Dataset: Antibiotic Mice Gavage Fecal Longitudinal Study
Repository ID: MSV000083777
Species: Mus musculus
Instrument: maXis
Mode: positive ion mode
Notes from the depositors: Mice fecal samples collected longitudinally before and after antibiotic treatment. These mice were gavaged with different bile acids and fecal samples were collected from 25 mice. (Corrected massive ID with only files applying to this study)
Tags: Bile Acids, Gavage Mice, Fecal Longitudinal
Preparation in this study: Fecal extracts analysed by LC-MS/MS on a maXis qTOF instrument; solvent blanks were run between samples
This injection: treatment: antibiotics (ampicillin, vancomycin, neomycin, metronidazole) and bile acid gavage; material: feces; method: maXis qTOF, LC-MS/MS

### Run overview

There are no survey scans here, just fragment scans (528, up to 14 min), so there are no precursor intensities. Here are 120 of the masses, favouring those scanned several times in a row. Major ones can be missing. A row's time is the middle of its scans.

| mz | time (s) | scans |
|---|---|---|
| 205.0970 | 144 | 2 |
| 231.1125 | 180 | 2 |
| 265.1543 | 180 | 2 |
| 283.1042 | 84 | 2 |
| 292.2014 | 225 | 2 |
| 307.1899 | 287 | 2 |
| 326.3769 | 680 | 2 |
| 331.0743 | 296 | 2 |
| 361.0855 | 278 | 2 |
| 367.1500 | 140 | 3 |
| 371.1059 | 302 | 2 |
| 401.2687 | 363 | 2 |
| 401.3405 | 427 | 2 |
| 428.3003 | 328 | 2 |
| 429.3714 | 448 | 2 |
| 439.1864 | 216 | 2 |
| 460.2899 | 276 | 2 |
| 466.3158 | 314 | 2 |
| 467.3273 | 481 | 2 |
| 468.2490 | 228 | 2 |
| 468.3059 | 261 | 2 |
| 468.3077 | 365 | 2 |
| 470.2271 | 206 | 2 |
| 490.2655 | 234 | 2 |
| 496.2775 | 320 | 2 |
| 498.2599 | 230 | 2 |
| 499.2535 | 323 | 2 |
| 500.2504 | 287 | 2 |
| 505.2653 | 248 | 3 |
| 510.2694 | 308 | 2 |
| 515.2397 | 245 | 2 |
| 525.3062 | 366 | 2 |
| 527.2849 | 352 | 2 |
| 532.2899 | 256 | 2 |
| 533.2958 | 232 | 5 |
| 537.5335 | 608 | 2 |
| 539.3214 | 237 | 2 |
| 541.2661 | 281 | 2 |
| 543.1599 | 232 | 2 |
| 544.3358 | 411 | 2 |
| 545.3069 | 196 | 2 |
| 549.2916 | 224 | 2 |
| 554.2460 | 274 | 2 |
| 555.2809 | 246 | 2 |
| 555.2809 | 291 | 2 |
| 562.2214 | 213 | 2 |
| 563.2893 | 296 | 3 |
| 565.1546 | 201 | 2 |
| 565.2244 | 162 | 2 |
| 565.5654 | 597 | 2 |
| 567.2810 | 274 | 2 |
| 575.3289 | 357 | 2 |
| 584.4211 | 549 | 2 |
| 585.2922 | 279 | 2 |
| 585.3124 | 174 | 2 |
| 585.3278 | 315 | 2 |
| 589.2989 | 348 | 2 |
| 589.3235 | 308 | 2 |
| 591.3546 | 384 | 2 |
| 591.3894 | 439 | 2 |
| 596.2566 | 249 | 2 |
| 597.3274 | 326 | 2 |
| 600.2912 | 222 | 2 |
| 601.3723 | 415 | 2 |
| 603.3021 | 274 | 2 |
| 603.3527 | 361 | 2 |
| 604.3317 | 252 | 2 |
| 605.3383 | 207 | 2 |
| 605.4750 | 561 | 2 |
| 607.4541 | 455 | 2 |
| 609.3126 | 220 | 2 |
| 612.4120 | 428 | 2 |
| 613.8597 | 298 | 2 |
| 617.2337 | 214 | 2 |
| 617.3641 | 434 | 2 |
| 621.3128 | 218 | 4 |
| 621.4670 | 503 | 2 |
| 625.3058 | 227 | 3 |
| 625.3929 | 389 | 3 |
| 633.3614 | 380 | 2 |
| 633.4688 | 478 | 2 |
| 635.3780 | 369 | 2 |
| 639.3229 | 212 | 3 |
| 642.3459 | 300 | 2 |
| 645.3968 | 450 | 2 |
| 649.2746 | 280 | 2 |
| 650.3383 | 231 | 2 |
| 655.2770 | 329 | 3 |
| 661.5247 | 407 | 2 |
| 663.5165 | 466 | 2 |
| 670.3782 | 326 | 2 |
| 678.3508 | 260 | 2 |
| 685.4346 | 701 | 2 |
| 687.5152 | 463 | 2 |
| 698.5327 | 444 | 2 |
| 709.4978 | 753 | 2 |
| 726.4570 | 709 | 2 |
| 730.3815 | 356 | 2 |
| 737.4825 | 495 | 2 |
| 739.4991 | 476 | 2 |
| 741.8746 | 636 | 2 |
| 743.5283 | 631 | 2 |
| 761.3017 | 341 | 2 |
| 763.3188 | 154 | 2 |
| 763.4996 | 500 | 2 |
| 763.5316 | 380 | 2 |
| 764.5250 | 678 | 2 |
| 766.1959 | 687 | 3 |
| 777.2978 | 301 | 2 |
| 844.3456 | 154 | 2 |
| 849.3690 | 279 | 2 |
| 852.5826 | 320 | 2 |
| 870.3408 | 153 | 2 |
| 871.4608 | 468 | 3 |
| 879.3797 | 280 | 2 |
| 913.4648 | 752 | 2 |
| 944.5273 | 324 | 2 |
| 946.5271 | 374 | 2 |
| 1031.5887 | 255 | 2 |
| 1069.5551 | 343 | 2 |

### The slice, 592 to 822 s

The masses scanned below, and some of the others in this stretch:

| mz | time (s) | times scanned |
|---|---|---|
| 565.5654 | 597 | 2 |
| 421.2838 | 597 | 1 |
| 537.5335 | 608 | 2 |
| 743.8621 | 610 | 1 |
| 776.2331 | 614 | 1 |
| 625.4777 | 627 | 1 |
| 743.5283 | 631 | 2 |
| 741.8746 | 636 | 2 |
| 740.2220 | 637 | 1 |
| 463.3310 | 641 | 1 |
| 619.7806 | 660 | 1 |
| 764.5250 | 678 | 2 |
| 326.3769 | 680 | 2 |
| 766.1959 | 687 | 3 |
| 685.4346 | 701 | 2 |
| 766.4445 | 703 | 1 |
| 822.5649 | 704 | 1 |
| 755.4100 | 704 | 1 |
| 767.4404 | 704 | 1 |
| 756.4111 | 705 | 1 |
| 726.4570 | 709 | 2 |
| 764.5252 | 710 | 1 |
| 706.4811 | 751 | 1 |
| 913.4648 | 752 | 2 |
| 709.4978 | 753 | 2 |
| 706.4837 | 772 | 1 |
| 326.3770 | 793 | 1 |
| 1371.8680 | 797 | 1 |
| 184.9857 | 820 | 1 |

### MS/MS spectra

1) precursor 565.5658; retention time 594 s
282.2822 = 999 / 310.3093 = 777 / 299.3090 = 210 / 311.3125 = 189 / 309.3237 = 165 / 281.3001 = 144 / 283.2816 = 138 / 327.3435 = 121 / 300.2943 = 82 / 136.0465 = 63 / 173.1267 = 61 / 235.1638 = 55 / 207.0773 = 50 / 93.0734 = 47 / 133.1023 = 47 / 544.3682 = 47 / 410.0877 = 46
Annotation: Composition C36H73N2O2+; not identified further. This scan alone may not settle the call. Much of the strong signal is not assigned to this ion.

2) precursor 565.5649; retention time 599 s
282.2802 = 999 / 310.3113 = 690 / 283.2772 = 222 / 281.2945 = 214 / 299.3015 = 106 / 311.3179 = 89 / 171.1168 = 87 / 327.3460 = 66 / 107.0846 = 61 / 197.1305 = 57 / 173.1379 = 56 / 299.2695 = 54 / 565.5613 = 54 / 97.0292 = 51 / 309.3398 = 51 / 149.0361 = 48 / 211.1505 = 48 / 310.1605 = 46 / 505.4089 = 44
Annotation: Likely N-[2-(hexadecanoylamino)ethyl]octadecanamide, CCCCCCCCCCCCCCCCCC(=O)NCCNC(=O)CCCCCCCCCCCCCCC or a close isomer (C36H72N2O2, [M+H]+). Estimated probability 0.71.
Fragment ions: 565.5613 C36H73N2O2+ precursor; 310.3113 C20H40NO+; 299.2695 C17H35N2O2+; 282.2802 C18H36NO+; 281.2945 C18H37N2+; 171.1168 C13H15+; 107.0846 C8H11+; 97.0292 C5H5O2+

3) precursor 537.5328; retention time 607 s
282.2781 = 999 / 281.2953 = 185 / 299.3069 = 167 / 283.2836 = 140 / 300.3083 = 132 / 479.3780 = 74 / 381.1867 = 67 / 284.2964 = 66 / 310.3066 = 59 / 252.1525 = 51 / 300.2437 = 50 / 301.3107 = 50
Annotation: C34H69N2O2+; most likely C34H68N2O2 as [M+H]+. No structure assigned. This scan alone may not settle the call. Estimated probability 0.93.
Possible structures for C34H68N2O2 [M+H]+ (probability): N-[2-(hexadecanoylamino)ethyl]hexadecanamide, CCCCCCCCCCCCCCCC(=O)NCCNC(=O)CCCCCCCCCCCCCCC: 0.45; none of these: 0.55
Fragment ions: 299.3069 C18H39N2O+; 282.2781 C18H36NO+; 281.2953 C18H37N2+

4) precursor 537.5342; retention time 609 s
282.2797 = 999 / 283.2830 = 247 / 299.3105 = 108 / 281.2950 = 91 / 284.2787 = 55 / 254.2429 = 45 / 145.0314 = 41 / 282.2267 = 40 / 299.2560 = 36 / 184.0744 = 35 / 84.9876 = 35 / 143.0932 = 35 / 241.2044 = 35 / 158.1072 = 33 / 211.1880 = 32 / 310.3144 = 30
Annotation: C34H69N2O2+; most likely C34H68N2O2 as [M+H]+. No structure assigned. This scan alone may not settle the call. Estimated probability 0.93.
Possible structures for C34H68N2O2 [M+H]+ (probability): N-[2-(hexadecanoylamino)ethyl]hexadecanamide, CCCCCCCCCCCCCCCC(=O)NCCNC(=O)CCCCCCCCCCCCCCC: 0.45; none of these: 0.55
Fragment ions: 282.2797 C18H36NO+; 281.2950 C18H37N2+

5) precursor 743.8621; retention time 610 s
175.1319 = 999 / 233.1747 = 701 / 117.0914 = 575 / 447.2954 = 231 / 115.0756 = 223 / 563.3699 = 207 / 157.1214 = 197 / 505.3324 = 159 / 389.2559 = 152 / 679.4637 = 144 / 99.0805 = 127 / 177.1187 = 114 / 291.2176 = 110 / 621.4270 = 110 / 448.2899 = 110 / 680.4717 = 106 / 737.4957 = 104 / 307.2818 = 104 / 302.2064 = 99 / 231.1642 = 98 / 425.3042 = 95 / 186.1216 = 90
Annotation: Fragments with one fitting formula: 117.0914 C6H13O2+, 115.0756 C6H11O2+, 99.0805 C6H11O+.

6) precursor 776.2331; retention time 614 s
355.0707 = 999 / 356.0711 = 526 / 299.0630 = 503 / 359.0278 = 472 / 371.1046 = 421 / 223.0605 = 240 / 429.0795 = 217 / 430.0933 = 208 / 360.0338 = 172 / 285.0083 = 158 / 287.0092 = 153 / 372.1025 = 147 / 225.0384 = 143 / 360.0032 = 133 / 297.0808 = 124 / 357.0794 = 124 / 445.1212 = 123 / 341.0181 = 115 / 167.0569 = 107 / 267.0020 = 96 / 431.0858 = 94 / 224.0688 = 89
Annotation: Reads as siloxane background ion. Estimated probability 0.95.

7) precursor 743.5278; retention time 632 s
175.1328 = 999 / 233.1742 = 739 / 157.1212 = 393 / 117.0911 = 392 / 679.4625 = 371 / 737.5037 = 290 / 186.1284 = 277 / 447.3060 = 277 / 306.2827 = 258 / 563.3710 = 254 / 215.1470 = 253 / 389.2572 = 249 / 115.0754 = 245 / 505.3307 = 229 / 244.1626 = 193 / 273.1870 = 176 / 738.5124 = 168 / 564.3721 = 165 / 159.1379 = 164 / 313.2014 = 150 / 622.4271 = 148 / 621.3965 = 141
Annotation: Fragments with one fitting formula: 117.0911 C6H13O2+, 115.0754 C6H11O2+.

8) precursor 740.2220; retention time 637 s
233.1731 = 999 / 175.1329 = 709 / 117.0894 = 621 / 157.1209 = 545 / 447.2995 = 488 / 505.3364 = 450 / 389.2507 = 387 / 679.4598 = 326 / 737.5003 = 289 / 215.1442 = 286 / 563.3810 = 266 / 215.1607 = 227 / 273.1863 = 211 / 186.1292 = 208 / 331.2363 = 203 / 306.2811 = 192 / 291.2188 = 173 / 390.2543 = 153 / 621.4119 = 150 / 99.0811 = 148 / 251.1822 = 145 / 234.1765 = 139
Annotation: Fragments with one fitting formula: 99.0811 C6H11O+.

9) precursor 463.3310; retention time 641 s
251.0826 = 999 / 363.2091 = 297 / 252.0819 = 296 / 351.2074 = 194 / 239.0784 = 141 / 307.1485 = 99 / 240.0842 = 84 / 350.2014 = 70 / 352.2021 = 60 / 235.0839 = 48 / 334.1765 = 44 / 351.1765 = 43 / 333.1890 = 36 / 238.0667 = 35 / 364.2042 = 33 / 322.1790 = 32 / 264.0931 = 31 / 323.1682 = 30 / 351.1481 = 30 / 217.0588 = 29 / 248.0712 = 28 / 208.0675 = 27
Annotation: C30H43N2O2+; most likely C30H42N2O2 as [M+H]+. No structure assigned. Estimated probability 0.86. Class: Anthracenes. This scan alone may not settle the call.
Possible structures for C30H42N2O2 [M+H]+ (probability): 1,4-bis(2-ethylhexylamino)anthracene-9,10-dione, CCCCC(CC)CNc1ccc(NCC(CC)CCCC)c2c1C(=O)c1ccccc1C2=O: 0.15; 1,4-bis(octylamino)anthracene-9,10-dione, CCCCCCCCNc1ccc(NCCCCCCCC)c2c1C(=O)c1ccccc1C2=O: 0.12; none of these: 0.73
Fragment ions: 351.2074 C22H27N2O2+ loss of C8H16; 251.0826 C15H11N2O2+

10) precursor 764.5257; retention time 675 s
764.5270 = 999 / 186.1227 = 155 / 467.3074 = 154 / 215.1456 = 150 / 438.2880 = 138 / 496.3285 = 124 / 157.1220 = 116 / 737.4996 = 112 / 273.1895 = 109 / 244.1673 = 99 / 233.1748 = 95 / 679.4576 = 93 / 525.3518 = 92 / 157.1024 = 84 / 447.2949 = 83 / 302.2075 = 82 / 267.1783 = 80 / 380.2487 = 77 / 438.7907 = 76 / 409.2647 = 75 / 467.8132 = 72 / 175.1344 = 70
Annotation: Not annotated.

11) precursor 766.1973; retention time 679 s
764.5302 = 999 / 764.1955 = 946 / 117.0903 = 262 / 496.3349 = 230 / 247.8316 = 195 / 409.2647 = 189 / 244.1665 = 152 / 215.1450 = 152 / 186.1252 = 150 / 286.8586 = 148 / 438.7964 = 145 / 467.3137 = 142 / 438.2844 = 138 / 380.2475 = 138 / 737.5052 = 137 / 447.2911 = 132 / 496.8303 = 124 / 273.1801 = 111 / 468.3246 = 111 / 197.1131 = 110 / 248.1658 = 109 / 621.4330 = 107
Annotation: Unassigned.

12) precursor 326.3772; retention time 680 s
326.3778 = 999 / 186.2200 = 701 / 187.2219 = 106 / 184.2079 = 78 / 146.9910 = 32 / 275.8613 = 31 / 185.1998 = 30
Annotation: Best ion formula, uncertain: C22H48N+. This scan alone may not settle the call.

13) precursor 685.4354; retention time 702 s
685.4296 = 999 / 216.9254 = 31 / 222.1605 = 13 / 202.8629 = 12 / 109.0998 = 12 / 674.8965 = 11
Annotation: Composition C42H63NaO4P+; not identified further. Another ion of the same compound would help confirm this.

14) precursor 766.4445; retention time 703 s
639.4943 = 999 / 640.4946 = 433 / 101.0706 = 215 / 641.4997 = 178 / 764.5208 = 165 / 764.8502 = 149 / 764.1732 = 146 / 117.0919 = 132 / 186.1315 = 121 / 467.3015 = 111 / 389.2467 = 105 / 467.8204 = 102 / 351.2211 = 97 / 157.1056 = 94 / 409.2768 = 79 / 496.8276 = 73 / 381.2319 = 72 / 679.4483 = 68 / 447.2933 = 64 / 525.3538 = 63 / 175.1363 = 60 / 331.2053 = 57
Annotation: Fragments with one fitting formula: 117.0919 C6H13O2+, 101.0706 C4H9N2O+.

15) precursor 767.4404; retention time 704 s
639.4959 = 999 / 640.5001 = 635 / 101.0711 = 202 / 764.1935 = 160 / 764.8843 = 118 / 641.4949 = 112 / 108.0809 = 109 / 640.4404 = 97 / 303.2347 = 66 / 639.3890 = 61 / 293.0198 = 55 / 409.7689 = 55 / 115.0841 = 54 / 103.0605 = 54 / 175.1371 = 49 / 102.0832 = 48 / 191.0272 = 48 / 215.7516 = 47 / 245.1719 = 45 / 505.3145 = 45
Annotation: Fragments with one fitting formula: 108.0809 C7H10N+, 101.0711 C4H9N2O+.

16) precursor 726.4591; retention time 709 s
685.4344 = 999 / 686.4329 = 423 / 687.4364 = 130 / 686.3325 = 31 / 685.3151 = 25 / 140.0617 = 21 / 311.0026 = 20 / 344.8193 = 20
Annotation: Ranked ion formulas (unconfirmed): C35H68NO14+, score 0.25.

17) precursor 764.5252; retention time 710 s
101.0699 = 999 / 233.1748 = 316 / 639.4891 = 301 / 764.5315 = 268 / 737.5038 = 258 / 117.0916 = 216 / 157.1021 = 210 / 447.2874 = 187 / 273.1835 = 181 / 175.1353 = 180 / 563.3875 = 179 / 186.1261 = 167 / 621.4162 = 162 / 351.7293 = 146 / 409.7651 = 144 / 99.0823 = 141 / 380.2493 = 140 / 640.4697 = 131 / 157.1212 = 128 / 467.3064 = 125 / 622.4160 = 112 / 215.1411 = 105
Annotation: Fragments with one fitting formula: 117.0916 C6H13O2+, 101.0699 C4H9N2O+.

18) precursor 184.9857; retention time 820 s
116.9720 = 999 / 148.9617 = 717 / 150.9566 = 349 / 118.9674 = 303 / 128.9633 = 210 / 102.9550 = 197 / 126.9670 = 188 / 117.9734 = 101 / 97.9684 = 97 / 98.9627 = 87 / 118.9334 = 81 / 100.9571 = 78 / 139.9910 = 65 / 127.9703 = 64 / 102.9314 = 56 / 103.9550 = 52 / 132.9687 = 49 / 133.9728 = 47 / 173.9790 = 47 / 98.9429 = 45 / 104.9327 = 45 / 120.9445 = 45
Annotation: Reads as inorganic or metal-containing ion. Estimated probability 0.80.

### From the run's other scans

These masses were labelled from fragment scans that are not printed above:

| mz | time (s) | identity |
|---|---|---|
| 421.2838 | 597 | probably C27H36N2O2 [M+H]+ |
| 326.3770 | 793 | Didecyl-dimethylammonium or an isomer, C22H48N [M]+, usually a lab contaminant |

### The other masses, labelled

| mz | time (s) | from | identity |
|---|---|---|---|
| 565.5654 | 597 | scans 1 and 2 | likely N-[2-(hexadecanoylamino)ethyl]octadecanamide or an isomer, C36H72N2O2 [M+H]+, usually a lab contaminant |
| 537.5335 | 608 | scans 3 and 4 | probably C34H68N2O2 [M+H]+ |
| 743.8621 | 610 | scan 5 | unassigned |
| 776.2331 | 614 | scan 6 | probably a siloxane background ion |
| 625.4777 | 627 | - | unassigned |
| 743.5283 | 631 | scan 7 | unassigned |
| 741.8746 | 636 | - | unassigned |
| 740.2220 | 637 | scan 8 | unassigned |
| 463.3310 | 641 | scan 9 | probably C30H42N2O2 [M+H]+ |
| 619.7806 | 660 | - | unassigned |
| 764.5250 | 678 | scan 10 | unassigned |
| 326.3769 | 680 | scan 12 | tentatively C22H48N+ |
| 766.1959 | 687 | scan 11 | unassigned |
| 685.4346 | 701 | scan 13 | probably C42H63NaO4P+ |
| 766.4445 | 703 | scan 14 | unassigned |
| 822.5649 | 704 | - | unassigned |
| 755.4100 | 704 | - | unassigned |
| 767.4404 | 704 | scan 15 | unassigned |
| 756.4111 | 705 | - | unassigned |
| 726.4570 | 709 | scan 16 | unassigned |
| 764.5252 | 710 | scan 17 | unassigned |
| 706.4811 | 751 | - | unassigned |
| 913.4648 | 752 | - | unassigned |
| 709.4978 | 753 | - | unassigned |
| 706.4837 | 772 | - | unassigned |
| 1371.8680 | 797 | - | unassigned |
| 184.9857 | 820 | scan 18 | probably an inorganic or metal-containing ion |